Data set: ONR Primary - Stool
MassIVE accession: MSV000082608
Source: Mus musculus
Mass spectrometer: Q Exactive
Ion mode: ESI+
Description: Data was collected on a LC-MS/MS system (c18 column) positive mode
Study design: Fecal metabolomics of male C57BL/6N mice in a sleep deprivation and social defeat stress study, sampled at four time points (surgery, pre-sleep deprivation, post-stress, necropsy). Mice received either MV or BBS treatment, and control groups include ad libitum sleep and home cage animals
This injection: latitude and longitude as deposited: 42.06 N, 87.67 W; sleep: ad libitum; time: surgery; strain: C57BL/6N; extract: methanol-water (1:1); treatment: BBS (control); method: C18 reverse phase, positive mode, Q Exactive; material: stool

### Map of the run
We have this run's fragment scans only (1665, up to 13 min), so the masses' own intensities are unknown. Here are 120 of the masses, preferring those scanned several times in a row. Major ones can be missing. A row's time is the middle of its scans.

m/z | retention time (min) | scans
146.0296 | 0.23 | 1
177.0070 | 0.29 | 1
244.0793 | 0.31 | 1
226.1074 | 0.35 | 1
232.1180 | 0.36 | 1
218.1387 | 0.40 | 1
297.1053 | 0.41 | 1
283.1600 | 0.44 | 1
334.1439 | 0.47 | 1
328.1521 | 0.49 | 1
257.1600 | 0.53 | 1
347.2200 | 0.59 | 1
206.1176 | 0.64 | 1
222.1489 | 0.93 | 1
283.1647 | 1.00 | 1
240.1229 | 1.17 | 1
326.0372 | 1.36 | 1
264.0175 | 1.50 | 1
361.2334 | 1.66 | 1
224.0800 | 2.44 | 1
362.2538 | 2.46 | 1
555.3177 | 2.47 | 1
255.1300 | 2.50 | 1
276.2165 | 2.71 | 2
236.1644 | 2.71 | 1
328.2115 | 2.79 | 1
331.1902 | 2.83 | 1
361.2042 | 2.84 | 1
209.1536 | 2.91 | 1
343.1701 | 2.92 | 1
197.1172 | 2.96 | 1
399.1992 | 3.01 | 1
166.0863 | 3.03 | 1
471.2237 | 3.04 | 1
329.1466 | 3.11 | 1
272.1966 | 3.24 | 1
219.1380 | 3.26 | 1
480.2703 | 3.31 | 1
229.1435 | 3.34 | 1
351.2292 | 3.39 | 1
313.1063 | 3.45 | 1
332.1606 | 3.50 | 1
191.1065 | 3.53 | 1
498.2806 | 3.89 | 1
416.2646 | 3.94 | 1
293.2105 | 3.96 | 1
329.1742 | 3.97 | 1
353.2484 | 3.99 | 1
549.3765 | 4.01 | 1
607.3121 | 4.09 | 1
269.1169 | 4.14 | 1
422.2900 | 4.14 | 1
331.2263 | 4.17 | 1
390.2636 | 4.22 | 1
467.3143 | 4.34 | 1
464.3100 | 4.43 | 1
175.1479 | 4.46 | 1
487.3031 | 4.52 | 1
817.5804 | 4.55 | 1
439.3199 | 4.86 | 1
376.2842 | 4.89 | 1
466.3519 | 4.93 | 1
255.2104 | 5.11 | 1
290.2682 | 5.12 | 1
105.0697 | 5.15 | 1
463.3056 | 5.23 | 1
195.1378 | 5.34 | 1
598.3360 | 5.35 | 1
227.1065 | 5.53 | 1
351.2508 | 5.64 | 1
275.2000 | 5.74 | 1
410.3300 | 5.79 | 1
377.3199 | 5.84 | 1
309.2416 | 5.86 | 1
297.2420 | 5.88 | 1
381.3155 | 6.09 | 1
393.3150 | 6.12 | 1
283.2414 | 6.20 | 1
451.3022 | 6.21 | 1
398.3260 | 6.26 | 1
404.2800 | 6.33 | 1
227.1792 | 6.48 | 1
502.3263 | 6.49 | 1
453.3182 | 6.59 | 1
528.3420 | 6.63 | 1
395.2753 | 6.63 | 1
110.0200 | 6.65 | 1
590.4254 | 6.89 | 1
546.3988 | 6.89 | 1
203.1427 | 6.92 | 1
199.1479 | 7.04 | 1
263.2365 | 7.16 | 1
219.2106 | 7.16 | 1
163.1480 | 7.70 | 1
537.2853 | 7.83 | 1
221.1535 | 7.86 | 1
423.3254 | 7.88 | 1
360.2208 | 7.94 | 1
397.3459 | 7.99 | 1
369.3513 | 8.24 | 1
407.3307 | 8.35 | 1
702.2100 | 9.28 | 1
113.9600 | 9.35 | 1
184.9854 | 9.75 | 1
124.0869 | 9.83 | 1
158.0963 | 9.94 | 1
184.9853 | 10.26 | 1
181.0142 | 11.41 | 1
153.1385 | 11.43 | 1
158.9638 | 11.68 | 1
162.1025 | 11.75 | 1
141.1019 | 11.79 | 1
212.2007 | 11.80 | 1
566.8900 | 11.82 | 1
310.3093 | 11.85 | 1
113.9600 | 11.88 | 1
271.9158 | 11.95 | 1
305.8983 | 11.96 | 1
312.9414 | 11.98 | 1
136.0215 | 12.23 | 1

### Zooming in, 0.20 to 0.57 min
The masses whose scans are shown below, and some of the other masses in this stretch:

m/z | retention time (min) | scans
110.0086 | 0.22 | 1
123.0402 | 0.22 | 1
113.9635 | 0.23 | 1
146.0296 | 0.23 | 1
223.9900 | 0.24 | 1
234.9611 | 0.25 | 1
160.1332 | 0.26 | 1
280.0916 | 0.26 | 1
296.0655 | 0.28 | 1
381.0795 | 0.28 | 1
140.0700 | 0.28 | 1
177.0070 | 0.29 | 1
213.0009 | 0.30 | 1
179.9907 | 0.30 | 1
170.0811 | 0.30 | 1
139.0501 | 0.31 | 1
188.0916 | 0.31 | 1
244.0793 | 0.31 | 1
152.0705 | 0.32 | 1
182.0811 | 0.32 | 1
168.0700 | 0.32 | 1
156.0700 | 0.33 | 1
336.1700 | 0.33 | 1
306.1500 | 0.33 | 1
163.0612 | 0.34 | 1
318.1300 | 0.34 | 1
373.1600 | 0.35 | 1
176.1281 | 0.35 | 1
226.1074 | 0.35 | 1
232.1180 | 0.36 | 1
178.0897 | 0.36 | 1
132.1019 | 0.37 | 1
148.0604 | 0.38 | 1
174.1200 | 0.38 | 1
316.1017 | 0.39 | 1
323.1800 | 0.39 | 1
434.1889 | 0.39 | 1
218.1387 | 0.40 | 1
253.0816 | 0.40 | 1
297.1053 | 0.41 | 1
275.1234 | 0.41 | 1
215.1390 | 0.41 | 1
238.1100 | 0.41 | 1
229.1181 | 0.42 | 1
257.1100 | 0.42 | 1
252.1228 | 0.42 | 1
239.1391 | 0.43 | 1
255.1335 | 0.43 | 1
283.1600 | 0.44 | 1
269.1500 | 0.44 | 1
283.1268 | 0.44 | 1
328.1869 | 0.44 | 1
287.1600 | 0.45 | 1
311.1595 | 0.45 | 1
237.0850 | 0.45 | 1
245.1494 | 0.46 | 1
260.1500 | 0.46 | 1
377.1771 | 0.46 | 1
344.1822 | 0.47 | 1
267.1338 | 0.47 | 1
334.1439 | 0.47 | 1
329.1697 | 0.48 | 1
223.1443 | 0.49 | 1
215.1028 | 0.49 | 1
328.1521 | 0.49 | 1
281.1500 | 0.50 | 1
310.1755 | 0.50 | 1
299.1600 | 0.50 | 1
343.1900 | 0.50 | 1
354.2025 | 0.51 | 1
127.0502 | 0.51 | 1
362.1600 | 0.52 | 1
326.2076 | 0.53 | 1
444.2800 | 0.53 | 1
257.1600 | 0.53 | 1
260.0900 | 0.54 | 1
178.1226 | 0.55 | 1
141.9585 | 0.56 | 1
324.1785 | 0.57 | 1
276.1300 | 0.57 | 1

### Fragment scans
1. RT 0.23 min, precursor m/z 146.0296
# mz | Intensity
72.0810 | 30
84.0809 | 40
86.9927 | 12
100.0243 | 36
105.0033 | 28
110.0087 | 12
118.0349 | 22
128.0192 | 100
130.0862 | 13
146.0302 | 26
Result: Likely magnesium adduct ion: MgC3H8NO4+. (p = 0.81)

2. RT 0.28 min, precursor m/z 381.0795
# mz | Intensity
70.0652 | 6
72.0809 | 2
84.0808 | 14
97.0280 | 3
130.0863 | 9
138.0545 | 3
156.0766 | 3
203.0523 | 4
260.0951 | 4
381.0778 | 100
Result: Low-mass fragments fit 156.0766 C6H10N3O2+, 130.0863 C6H12NO2+, 97.0280 C5H5O2+, 84.0808 C5H10N+, 72.0809 C4H10N+, 70.0652 C4H8N+. Formula: undetermined. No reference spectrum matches.

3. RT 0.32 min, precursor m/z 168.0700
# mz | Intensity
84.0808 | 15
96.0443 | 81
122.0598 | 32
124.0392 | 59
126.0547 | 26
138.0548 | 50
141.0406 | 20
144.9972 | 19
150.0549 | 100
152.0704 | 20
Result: Formula: undetermined. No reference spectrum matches.

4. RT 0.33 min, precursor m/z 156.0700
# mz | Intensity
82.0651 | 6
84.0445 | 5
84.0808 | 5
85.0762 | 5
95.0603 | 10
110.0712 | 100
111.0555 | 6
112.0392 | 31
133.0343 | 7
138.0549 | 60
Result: Low-mass fragments fit 95.0603 C5H7N2+, 85.0762 C4H9N2+, 82.0651 C5H8N+. Formula: undetermined. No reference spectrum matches.

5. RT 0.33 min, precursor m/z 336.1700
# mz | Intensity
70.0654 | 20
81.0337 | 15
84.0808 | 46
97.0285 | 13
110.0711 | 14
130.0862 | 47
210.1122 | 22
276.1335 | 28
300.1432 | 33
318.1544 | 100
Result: Low-mass fragments fit 130.0862 C6H12NO2+, 110.0711 C5H8N3+, 97.0285 C5H5O2+, 84.0808 C5H10N+, 81.0337 C5H5O+, 70.0654 C4H8N+. Formula: undetermined. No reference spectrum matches.

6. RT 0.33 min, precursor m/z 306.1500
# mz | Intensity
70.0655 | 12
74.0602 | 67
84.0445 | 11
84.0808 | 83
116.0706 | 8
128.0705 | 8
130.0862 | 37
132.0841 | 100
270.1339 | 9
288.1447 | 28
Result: Low-mass fragments fit 130.0862 C6H12NO2+, 128.0705 C6H10NO2+, 116.0706 C5H10NO2+, 84.0808 C5H10N+, 84.0445 C4H6NO+, 74.0602 C3H8NO+, 70.0655 C4H8N+. Formula: undetermined. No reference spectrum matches.

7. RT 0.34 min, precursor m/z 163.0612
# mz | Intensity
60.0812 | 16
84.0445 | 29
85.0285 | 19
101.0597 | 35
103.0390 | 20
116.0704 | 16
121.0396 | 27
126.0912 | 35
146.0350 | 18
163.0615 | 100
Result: Best ion formula, uncertain: C7H7N4O+. The call may need more than this one scan.

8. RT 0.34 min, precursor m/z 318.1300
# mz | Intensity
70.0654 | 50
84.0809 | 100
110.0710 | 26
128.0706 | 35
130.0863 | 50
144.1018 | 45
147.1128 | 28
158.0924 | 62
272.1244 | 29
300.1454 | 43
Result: Mass differences fit CH2O2 to 272.1244. Low-mass fragments fit 158.0924 C6H12N3O2+, 147.1128 C6H15N2O2+, 144.1018 C7H14NO2+, 130.0863 C6H12NO2+, 128.0706 C6H10NO2+, 110.0710 C5H8N3+, 84.0809 C5H10N+, 70.0654 C4H8N+. Tentative formulas, best first: C12H20N3O7+ 0.37; C13H24N3O2S2+ 0.28. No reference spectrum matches.

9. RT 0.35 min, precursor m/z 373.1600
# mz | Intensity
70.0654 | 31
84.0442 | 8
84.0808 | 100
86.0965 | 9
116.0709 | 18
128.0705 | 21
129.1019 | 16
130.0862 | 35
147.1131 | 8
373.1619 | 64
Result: Low-mass fragments fit 147.1131 C6H15N2O2+, 130.0862 C6H12NO2+, 129.1019 C6H13N2O+, 128.0705 C6H10NO2+, 116.0709 C5H10NO2+, 86.0965 C5H12N+, 84.0808 C5H10N+, 84.0442 C4H6NO+, 70.0654 C4H8N+. Formula: undetermined. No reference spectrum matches.

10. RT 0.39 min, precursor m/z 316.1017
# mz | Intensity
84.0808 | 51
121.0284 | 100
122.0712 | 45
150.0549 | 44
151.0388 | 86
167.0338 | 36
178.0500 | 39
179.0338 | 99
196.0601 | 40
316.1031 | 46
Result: Best ion formula, uncertain: C13H18NO8+. (p = 0.76).
Peak formulas, by exact mass: 316.1031 precursor; 196.0601 C9H10NO4+; 179.0338 C9H7O4+; 178.0500 C9H8NO3+; 167.0338 C8H7O4+; 151.0388 C8H7O3+; 150.0549 C8H8NO2+; 121.0284 C7H5O2+; 84.0808 C5H10N+
Structure candidates for C13H19NO9 [M+H-H2O]+, most likely first: 5-N-Acetyl-9-O-acetyl-2-deoxy-2,3-didehydro-neuraminic acid, CC(=O)NC1C(O)C=C(C(=O)O)OC1C(O)C(O)COC(C)=O, p=0.12; none of these, p=0.88

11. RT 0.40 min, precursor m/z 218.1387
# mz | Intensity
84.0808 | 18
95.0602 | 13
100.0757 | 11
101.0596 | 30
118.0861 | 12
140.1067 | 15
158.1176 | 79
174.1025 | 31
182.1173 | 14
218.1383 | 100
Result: Composition C10H20NO4+; not identified further. (p = 0.99). Likely class: Carboxylic acids and derivatives.
Peak formulas, by exact mass: 218.1383 precursor; 182.1173 C10H16NO2+ (2 H2O lost); 158.1176 C8H16NO2+ (C2H4O2 lost); 140.1067 C8H14NO+ (C2H6O3 lost); 118.0861 C5H12NO2+; 101.0596 C5H9O2+; 100.0757 C5H10NO+; 84.0808 C5H10N+

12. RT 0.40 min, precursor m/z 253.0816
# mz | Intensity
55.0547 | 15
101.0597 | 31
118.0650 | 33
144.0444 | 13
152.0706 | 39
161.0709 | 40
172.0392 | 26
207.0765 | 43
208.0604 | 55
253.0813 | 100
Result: Ion C11H13N2O5+, likely [M+H]+ of C11H12N2O5; structure open. (p = 0.85).
Peak formulas, by exact mass: 253.0813 precursor; 208.0604 C10H10NO4+ (CH3NO lost); 207.0765 C10H11N2O3+ (CH2O2 lost); 172.0392 C10H6NO2+; 161.0709 C9H9N2O+ (C2H4O4 lost); 152.0706 C8H10NO2+; 144.0444 C9H6NO+; 118.0650 C8H8N+; 101.0597 C5H9O2+; 55.0547 C4H7+
Structure candidates for C11H12N2O5 [M+H]+, most likely first: 2-[(2-aminobenzoyl)amino]butanedioic acid, Nc1ccccc1C(=O)NC(CC(=O)O)C(=O)O, p=0.10; none of these, p=0.90

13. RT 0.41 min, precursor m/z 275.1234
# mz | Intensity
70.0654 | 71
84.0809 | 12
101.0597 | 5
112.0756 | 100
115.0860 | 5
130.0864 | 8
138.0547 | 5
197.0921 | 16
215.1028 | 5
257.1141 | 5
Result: Ion C11H19N2O6+, likely [M+H]+ of C11H18N2O6; structure open. (p = 0.96). Likely class: Carboxylic acids and derivatives.
Peak formulas, by exact mass: 257.1141 C11H17N2O5+ (H2O lost); 215.1028 C9H15N2O4+ (C2H4O2 lost); 197.0921 C9H13N2O3+ (C2H6O3 lost); 138.0547 C7H8NO2+; 130.0864 C6H12NO2+; 115.0860 C5H11N2O+; 112.0756 C6H10NO+; 101.0597 C5H9O2+; 84.0809 C5H10N+; 70.0654 C4H8N+
Structure candidates for C11H18N2O6 [M+H]+, most likely first: CC(=O)NCCCC(NC(=O)CCC(=O)O)C(=O)O (in silico), p=0.19; CC(=O)NC(CCCNC(=O)CCC(=O)O)C(=O)O (in silico), p=0.05; none of these, p=0.76

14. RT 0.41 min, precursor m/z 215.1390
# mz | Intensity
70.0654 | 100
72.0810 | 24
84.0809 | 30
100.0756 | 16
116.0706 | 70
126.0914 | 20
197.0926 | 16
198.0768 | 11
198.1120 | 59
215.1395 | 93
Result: Ion C10H19N2O3+, likely [M+H]+ of C10H18N2O3; structure open. (p = 0.95). Likely class: Carboxylic acids and derivatives.
Peak formulas, by exact mass: 215.1395 precursor; 198.1120 C10H16NO3+ (NH3 lost); 126.0914 C7H12NO+ (C3H7NO2 lost); 116.0706 C5H10NO2+ (C5H9NO lost); 100.0756 C5H10NO+; 84.0809 C5H10N+; 72.0810 C4H10N+; 70.0654 C4H8N+
Structure candidates for C10H18N2O3 [M+H]+, most likely first: 1-(5-aminopentanoyl)pyrrolidine-2-carboxylic acid, NCCCCC(=O)N1CCCC1C(=O)O (in silico), p=0.19; none of these, p=0.81

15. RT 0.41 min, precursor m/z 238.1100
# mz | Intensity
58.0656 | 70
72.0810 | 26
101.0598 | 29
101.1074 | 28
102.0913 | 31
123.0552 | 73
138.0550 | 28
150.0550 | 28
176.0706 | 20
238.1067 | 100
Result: Low-mass fragments fit 102.0913 C5H12NO+, 101.0598 C5H9O2+, 72.0810 C4H10N+, 58.0656 C3H8N+. Formula: undetermined. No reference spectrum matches.

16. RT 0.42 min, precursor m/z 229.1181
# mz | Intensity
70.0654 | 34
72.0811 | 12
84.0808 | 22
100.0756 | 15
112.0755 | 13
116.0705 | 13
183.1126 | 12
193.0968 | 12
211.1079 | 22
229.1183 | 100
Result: Composition C10H17N2O4+; not identified further. (p = 1.00). Likely class: Carboxylic acids and derivatives.
Peak formulas, by exact mass: 229.1183 precursor; 211.1079 C10H15N2O3+ (H2O lost); 193.0968 C10H13N2O2+ (2 H2O lost); 183.1126 C9H15N2O2+ (CH2O2 lost); 116.0705 C5H10NO2+; 112.0755 C6H10NO+; 100.0756 C5H10NO+; 84.0808 C5H10N+; 72.0811 C4H10N+; 70.0654 C4H8N+
Structure candidates for C10H16N2O4 [M+H]+, most likely first: Hydroxyprolyl-Proline, O=C(O)C1CCCN1C(=O)C1CC(O)CN1, p=0.16; none of these, p=0.84

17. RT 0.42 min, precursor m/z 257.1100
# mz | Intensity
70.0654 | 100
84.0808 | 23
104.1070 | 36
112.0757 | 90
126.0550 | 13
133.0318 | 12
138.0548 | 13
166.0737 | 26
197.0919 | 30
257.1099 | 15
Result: Best ion formula, uncertain: C9H18N2NaO5+. This ion alone may not settle the call. (p = 0.81).
Peak formulas, by exact mass: 257.1099 precursor; 197.0919 C9H13N2O3+; 166.0737 C8H10N2O2+•; 138.0548 C7H8NO2+; 126.0550 C6H8NO2+; 112.0757 C6H10NO+; 104.1070 C5H14NO+; 84.0808 C5H10N+; 70.0654 C4H8N+

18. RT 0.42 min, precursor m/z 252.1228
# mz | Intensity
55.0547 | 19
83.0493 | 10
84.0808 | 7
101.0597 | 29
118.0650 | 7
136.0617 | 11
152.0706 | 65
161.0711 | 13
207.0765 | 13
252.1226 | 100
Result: Composition C13H18NO4+; not identified further. (p = 0.99).
Peak formulas, by exact mass: 252.1226 precursor; 152.0706 C8H10NO2+; 118.0650 C8H8N+; 101.0597 C5H9O2+; 84.0808 C5H10N+; 83.0493 C5H7O+; 55.0547 C4H7+

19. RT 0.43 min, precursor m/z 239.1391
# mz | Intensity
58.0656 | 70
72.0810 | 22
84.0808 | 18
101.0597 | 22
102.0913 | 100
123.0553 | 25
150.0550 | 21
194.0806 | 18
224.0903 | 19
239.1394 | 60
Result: Ion C12H19N2O3+, likely [M+H]+ of C12H18N2O3; structure open. (p = 0.71).
Peak formulas, by exact mass: 239.1394 precursor; 194.0806 C10H12NO3+ (C2H7N lost); 150.0550 C8H8NO2+ (C4H11NO lost); 123.0553 C6H7N2O+; 102.0913 C5H12NO+; 101.0597 C5H9O2+; 84.0808 C5H10N+; 72.0810 C4H10N+; 58.0656 C3H8N+

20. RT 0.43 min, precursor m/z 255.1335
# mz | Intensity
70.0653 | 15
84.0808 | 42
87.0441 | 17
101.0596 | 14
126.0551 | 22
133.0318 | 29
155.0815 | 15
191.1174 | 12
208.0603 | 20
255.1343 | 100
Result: Ion C12H19N2O4+, likely [M+H]+ of C12H18N2O4; structure open. (p = 0.94). Likely class: Carboxylic acids and derivatives.
Peak formulas, by exact mass: 255.1343 precursor; 191.1174 C11H15N2O+ (CH2O2 + H2O lost); 155.0815 C7H11N2O2+; 126.0551 C6H8NO2+; 101.0596 C5H9O2+; 87.0441 C4H7O2+; 84.0808 C5H10N+; 70.0653 C4H8N+
Structure candidates for C12H18N2O4 [M+H]+, most likely first: Pyridosine, Cc1cc(=O)c(O)cn1CCCCC(N)C(=O)O, p=0.17; Furosine, NC(CCCCNCC(=O)c1ccco1)C(=O)O, p=0.07; Cc1c(O)c(=O)ccn1CCCCC(N)C(=O)O, p=0.04; none of these, p=0.72

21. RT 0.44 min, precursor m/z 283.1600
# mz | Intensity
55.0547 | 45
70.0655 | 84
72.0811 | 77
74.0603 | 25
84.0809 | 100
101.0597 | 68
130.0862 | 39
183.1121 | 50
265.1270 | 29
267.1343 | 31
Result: Low-mass fragments fit 84.0809 C5H10N+, 74.0603 C3H8NO+, 72.0811 C4H10N+, 70.0655 C4H8N+, 55.0547 C4H7+. Formula: undetermined. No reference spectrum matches.

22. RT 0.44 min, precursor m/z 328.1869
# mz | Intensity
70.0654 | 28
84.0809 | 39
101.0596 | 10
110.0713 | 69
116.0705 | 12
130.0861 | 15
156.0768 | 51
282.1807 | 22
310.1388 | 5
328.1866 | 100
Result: Best ion formula, uncertain: C15H26N3O5+. (p = 0.66).
Peak formulas, by exact mass: 328.1866 precursor; 282.1807 C14H24N3O3+ (CH2O2 lost); 156.0768 C6H10N3O2+; 130.0861 C6H12NO2+; 116.0705 C5H10NO2+; 110.0713 C5H8N3+; 101.0596 C5H9O2+; 84.0809 C5H10N+; 70.0654 C4H8N+

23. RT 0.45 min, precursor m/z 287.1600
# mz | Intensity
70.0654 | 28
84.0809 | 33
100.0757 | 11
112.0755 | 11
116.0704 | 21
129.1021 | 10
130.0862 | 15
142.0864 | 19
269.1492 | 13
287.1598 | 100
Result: Ion C13H23N2O5+, likely [M+H]+ of C13H22N2O5; structure open. (p = 0.93). Likely class: Carboxylic acids and derivatives.
Peak formulas, by exact mass: 287.1598 precursor; 269.1492 C13H21N2O4+ (H2O lost); 142.0864 C7H12NO2+; 130.0862 C6H12NO2+; 129.1021 C6H13N2O+; 116.0704 C5H10NO2+; 112.0755 C6H10NO+; 100.0757 C5H10NO+; 84.0809 C5H10N+; 70.0654 C4H8N+

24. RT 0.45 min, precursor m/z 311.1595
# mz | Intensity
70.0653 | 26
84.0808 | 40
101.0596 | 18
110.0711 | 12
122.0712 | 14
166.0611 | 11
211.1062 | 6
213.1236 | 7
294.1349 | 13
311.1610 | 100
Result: Ion C15H23N2O5+, likely [M+H]+ of C15H22N2O5; structure open. (p = 0.82).
Peak formulas, by exact mass: 311.1610 precursor; 213.1236 C10H17N2O3+ (C5H6O2 lost); 101.0596 C5H9O2+; 84.0808 C5H10N+; 70.0653 C4H8N+
Structure candidates for C15H22N2O5 [M+H]+, most likely first: NCCCCC(NC(Cc1ccc(O)cc1)C(=O)O)C(=O)O, p=0.41; NCCCCCC(=O)NC(Cc1ccc(O)c(O)c1)C(=O)O (in silico), p=0.07; CC12C(=O)N(C(CCCN)C(=O)O)C(=O)C1(C)C1CCC2O1, p=0.05; none of these, p=0.47

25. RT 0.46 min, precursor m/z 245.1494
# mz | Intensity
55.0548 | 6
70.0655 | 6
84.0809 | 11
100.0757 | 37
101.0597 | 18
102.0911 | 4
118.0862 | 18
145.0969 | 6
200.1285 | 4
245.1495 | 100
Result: Composition C11H21N2O4+; not identified further. (p = 1.00). Likely class: Carboxylic acids and derivatives.
Peak formulas, by exact mass: 245.1495 precursor; 200.1285 C10H18NO3+ (CH3NO lost); 145.0969 C6H13N2O2+; 118.0862 C5H12NO2+; 102.0911 C5H12NO+; 101.0597 C5H9O2+; 100.0757 C5H10NO+; 84.0809 C5H10N+; 70.0655 C4H8N+; 55.0548 C4H7+

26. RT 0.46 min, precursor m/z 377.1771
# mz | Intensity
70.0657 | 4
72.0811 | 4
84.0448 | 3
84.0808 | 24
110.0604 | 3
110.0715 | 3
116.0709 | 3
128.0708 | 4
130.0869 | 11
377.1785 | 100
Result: Low-mass fragments fit 128.0708 C6H10NO2+, 116.0709 C5H10NO2+, 110.0715 C5H8N3+, 110.0604 C6H8NO+, 84.0808 C5H10N+, 84.0448 C4H6NO+, 72.0811 C4H10N+, 70.0657 C4H8N+. Formula: undetermined. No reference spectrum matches.

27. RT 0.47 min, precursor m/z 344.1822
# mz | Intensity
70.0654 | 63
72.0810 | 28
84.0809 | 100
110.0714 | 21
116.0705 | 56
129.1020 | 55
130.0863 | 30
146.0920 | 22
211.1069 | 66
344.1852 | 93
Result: Low-mass fragments fit 146.0920 C5H12N3O2+, 130.0863 C6H12NO2+, 129.1020 C6H13N2O+, 116.0705 C5H10NO2+, 110.0714 C5H8N3+, 84.0809 C5H10N+, 72.0810 C4H10N+, 70.0654 C4H8N+. Tentative formulas, best first: C15H26N3O6+ 0.31. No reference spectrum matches.

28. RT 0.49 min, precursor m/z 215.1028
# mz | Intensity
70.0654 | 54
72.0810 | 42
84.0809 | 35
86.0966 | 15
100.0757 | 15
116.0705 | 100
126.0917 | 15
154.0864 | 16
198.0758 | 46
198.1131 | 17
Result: Ion C9H15N2O4+, likely [M+H]+ of C9H14N2O4; structure open. (p = 0.90). Likely class: Carboxylic acids and derivatives.
Peak formulas, by exact mass: 198.0758 C9H12NO4+ (NH3 lost); 154.0864 C8H12NO2+ (CH3NO2 lost); 126.0917 C7H12NO+ (C2H3NO3 lost); 116.0705 C5H10NO2+ (C4H5NO2 lost); 100.0757 C5H10NO+; 86.0966 C5H12N+; 84.0809 C5H10N+; 72.0810 C4H10N+; 70.0654 C4H8N+
Structure candidates for C9H14N2O4 [M+H]+, most likely first: NC(=O)CCC(=O)N1CCCC1C(=O)O (in silico), p=0.16; none of these, p=0.84

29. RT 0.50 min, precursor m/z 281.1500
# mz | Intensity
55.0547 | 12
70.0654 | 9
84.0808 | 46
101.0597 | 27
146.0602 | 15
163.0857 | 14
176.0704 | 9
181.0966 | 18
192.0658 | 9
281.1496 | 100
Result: Composition C14H21N2O4+; not identified further. (p = 0.98).
Peak formulas, by exact mass: 281.1496 precursor; 192.0658 C10H10NO3+ (C4H11NO lost); 181.0966 C9H13N2O2+; 176.0704 C10H10NO2+; 163.0857 C9H11N2O+; 146.0602 C9H8NO+; 101.0597 C5H9O2+; 84.0808 C5H10N+; 70.0654 C4H8N+; 55.0547 C4H7+
Structure candidates for C14H20N2O4 [M+H]+, most likely first: 2-(5-aminopentanoylamino)-3-(4-hydroxyphenyl)propanoic acid, NCCCCC(=O)NC(Cc1ccc(O)cc1)C(=O)O, p=0.31; Val-Tyr, CC(C)C(N)C(=O)NC(Cc1ccc(O)cc1)C(=O)O, p=0.08; none of these, p=0.61

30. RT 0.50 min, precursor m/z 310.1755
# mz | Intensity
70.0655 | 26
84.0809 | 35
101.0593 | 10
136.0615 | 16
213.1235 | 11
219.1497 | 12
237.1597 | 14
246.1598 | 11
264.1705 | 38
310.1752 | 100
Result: Ion C15H24N3O4+, likely [M+H]+ of C15H23N3O4; structure open. (p = 0.79).
Peak formulas, by exact mass: 310.1752 precursor; 264.1705 C14H22N3O2+ (CH2O2 lost); 246.1598 C14H20N3O+ (CH2O2 + H2O lost); 237.1597 C13H21N2O2+ (C2H3NO2 lost); 219.1497 C13H19N2O+ (C2H5NO3 lost); 213.1235 C10H17N2O3+ (C5H7NO lost); 101.0593 C5H9O2+; 84.0809 C5H10N+; 70.0655 C4H8N+
Structure candidates for C15H23N3O4 [M+H]+, most likely first: Pro-Pro-Pro, O=C(O)C1CCCN1C(=O)C1CCCN1C(=O)C1CCCN1, p=0.48; none of these, p=0.52

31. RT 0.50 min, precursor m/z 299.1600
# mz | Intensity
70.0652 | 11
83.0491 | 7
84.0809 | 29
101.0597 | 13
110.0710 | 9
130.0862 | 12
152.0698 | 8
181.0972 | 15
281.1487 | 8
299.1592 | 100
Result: Composition C14H23N2O5+; not identified further. (p = 0.97).
Peak formulas, by exact mass: 299.1592 precursor; 281.1487 C14H21N2O4+ (H2O lost); 181.0972 C9H13N2O2+; 152.0698 C8H10NO2+; 130.0862 C6H12NO2+; 101.0597 C5H9O2+; 84.0809 C5H10N+; 83.0491 C5H7O+; 70.0652 C4H8N+

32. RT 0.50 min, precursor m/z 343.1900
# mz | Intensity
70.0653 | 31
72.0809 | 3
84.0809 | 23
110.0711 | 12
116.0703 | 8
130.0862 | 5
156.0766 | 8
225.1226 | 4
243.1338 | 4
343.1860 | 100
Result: Low-mass fragments fit 156.0766 C6H10N3O2+, 130.0862 C6H12NO2+, 116.0703 C5H10NO2+, 110.0711 C5H8N3+, 84.0809 C5H10N+, 72.0809 C4H10N+, 70.0653 C4H8N+. Formula: undetermined. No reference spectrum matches.

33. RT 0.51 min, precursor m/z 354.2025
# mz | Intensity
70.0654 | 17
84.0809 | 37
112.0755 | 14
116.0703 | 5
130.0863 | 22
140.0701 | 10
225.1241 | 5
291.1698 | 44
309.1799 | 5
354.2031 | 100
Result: Tentative formulas, best first: C17H28N3O5+ 0.79. Top candidate: [M+H]+ of C17H27N3O5. Assuming C17H28N3O5+: assigned ions: 309.1799 C16H25N2O4+, 291.1698 C16H23N2O3+, 225.1241 C11H17N2O3+, 140.0701 C7H10NO2+, 130.0863 C6H12NO2+, 116.0703 C5H10NO2+, 112.0755 C6H10NO+, 84.0809 C5H10N+, 70.0654 C4H8N+. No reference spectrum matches. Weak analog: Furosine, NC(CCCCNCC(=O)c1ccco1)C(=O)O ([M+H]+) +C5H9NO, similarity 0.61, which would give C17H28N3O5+.

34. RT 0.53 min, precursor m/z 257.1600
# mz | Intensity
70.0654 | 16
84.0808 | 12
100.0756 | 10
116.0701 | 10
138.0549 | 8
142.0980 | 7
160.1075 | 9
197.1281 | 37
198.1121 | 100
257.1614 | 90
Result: Ion C11H21N4O3+, likely [M+H]+ of C11H20N4O3; structure open. (p = 0.94). Likely class: Carboxylic acids and derivatives.
Peak formulas, by exact mass: 257.1614 precursor; 198.1121 C10H16NO3+ (CH5N3 lost); 197.1281 C10H17N2O2+ (CH4N2O lost); 160.1075 C6H14N3O2+ (C5H7NO lost); 142.0980 C6H12N3O+; 138.0549 C7H8NO2+; 116.0701 C5H10NO2+; 100.0756 C5H10NO+; 84.0808 C5H10N+; 70.0654 C4H8N+
Structure candidates for C11H20N4O3 [M+H]+, most likely first: N=C(N)NCCCCC(=O)N1CCCC1C(=O)O (in silico), p=0.20; none of these, p=0.80

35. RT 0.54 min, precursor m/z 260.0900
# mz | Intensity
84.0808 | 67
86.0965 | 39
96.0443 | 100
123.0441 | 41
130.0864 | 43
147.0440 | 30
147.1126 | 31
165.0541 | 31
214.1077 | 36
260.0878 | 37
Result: Best ion formula, uncertain: C14H14NO4+.

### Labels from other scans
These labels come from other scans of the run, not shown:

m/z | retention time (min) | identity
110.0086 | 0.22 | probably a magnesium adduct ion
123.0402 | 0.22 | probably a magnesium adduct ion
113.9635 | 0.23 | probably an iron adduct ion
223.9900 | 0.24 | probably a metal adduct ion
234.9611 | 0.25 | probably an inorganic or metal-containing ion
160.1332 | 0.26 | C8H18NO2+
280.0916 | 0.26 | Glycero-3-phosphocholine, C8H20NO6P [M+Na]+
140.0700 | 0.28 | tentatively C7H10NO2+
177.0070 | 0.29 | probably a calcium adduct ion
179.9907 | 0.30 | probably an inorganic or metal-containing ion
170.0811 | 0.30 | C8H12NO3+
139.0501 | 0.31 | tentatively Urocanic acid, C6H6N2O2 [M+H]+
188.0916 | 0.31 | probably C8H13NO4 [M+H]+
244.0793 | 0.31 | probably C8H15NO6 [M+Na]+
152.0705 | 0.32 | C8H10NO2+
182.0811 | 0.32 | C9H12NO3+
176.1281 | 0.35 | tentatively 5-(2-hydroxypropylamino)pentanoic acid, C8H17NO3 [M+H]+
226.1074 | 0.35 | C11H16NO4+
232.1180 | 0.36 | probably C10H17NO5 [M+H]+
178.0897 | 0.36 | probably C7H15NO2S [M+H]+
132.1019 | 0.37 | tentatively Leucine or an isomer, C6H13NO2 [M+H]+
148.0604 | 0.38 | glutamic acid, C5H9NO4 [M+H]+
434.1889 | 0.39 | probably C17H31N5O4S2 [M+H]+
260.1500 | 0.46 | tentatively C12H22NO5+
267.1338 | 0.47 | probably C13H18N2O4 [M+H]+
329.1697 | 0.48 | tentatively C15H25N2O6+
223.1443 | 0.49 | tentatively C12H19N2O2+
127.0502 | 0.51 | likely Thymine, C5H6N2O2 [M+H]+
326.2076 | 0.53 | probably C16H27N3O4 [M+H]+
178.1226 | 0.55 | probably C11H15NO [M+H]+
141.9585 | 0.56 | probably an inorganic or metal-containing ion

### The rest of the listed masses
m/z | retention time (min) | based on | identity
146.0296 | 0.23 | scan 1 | probably a magnesium adduct ion
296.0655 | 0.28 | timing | probably [M+K]+ of the molecule that gives 280.0916 (Glycero-3-phosphocholine)
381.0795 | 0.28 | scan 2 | unknown
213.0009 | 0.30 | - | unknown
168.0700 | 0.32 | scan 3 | unknown
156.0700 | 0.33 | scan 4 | unknown
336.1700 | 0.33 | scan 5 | unknown
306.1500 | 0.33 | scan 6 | unknown
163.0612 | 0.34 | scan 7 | tentatively C7H7N4O+
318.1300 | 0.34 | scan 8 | unknown
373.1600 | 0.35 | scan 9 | unknown
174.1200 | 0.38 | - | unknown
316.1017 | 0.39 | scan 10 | tentatively C13H18NO8+
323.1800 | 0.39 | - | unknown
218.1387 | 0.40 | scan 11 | C10H20NO4+
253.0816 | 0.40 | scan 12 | probably C11H12N2O5 [M+H]+
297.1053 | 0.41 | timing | probably [M+Na]+ of the molecule that gives 275.1234 (C11H18N2O6)
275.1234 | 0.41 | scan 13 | probably C11H18N2O6 [M+H]+
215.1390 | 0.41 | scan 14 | probably C10H18N2O3 [M+H]+
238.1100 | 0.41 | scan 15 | unknown
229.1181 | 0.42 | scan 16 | C10H17N2O4+
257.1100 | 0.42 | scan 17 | tentatively C9H18N2NaO5+
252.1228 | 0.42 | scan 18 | C13H18NO4+
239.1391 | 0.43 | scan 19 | probably C12H18N2O3 [M+H]+
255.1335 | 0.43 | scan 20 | probably C12H18N2O4 [M+H]+
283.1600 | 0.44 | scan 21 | unknown
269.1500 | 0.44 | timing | probably [M+H-H2O]+ of the molecule that gives 287.1600 (C13H22N2O5)
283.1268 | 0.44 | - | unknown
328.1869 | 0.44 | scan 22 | tentatively C15H26N3O5+
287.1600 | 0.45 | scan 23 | probably C13H22N2O5 [M+H]+
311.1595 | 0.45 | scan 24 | probably C15H22N2O5 [M+H]+
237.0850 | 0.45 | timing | probably [M+Na]+ of the molecule that gives 215.1028 (C9H14N2O4)
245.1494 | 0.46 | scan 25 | C11H21N2O4+
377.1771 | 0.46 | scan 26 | unknown
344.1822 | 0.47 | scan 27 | unknown
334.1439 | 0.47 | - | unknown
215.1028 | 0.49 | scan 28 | probably C9H14N2O4 [M+H]+
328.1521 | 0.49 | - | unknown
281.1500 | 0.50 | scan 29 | C14H21N2O4+
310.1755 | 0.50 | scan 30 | probably C15H23N3O4 [M+H]+
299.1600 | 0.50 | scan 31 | C14H23N2O5+
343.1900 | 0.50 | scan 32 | unknown
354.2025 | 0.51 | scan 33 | unknown
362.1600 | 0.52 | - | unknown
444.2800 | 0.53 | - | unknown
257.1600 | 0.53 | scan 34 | probably C11H20N4O3 [M+H]+
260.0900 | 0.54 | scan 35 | tentatively C14H14NO4+
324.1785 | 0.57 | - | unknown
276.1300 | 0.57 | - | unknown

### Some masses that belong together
- At 0.26 min, 2 masses probably come from one molecule, Glycero-3-phosphocholine (C8H20NO6P): 280.0916 [M+Na]+ and 296.0655 [M+K]+.
- At 0.41 min, 2 masses probably come from one molecule, C11H18N2O6: 275.1234 [M+H]+ and 297.1053 [M+Na]+.
- At 0.45 min, 2 masses probably come from one molecule, C13H22N2O5: 287.1600 [M+H]+ and 269.1500 [M+H-H2O]+.
- At 0.49 min, 2 masses probably come from one molecule, C9H14N2O4: 215.1028 [M+H]+ and 237.0850 [M+Na]+.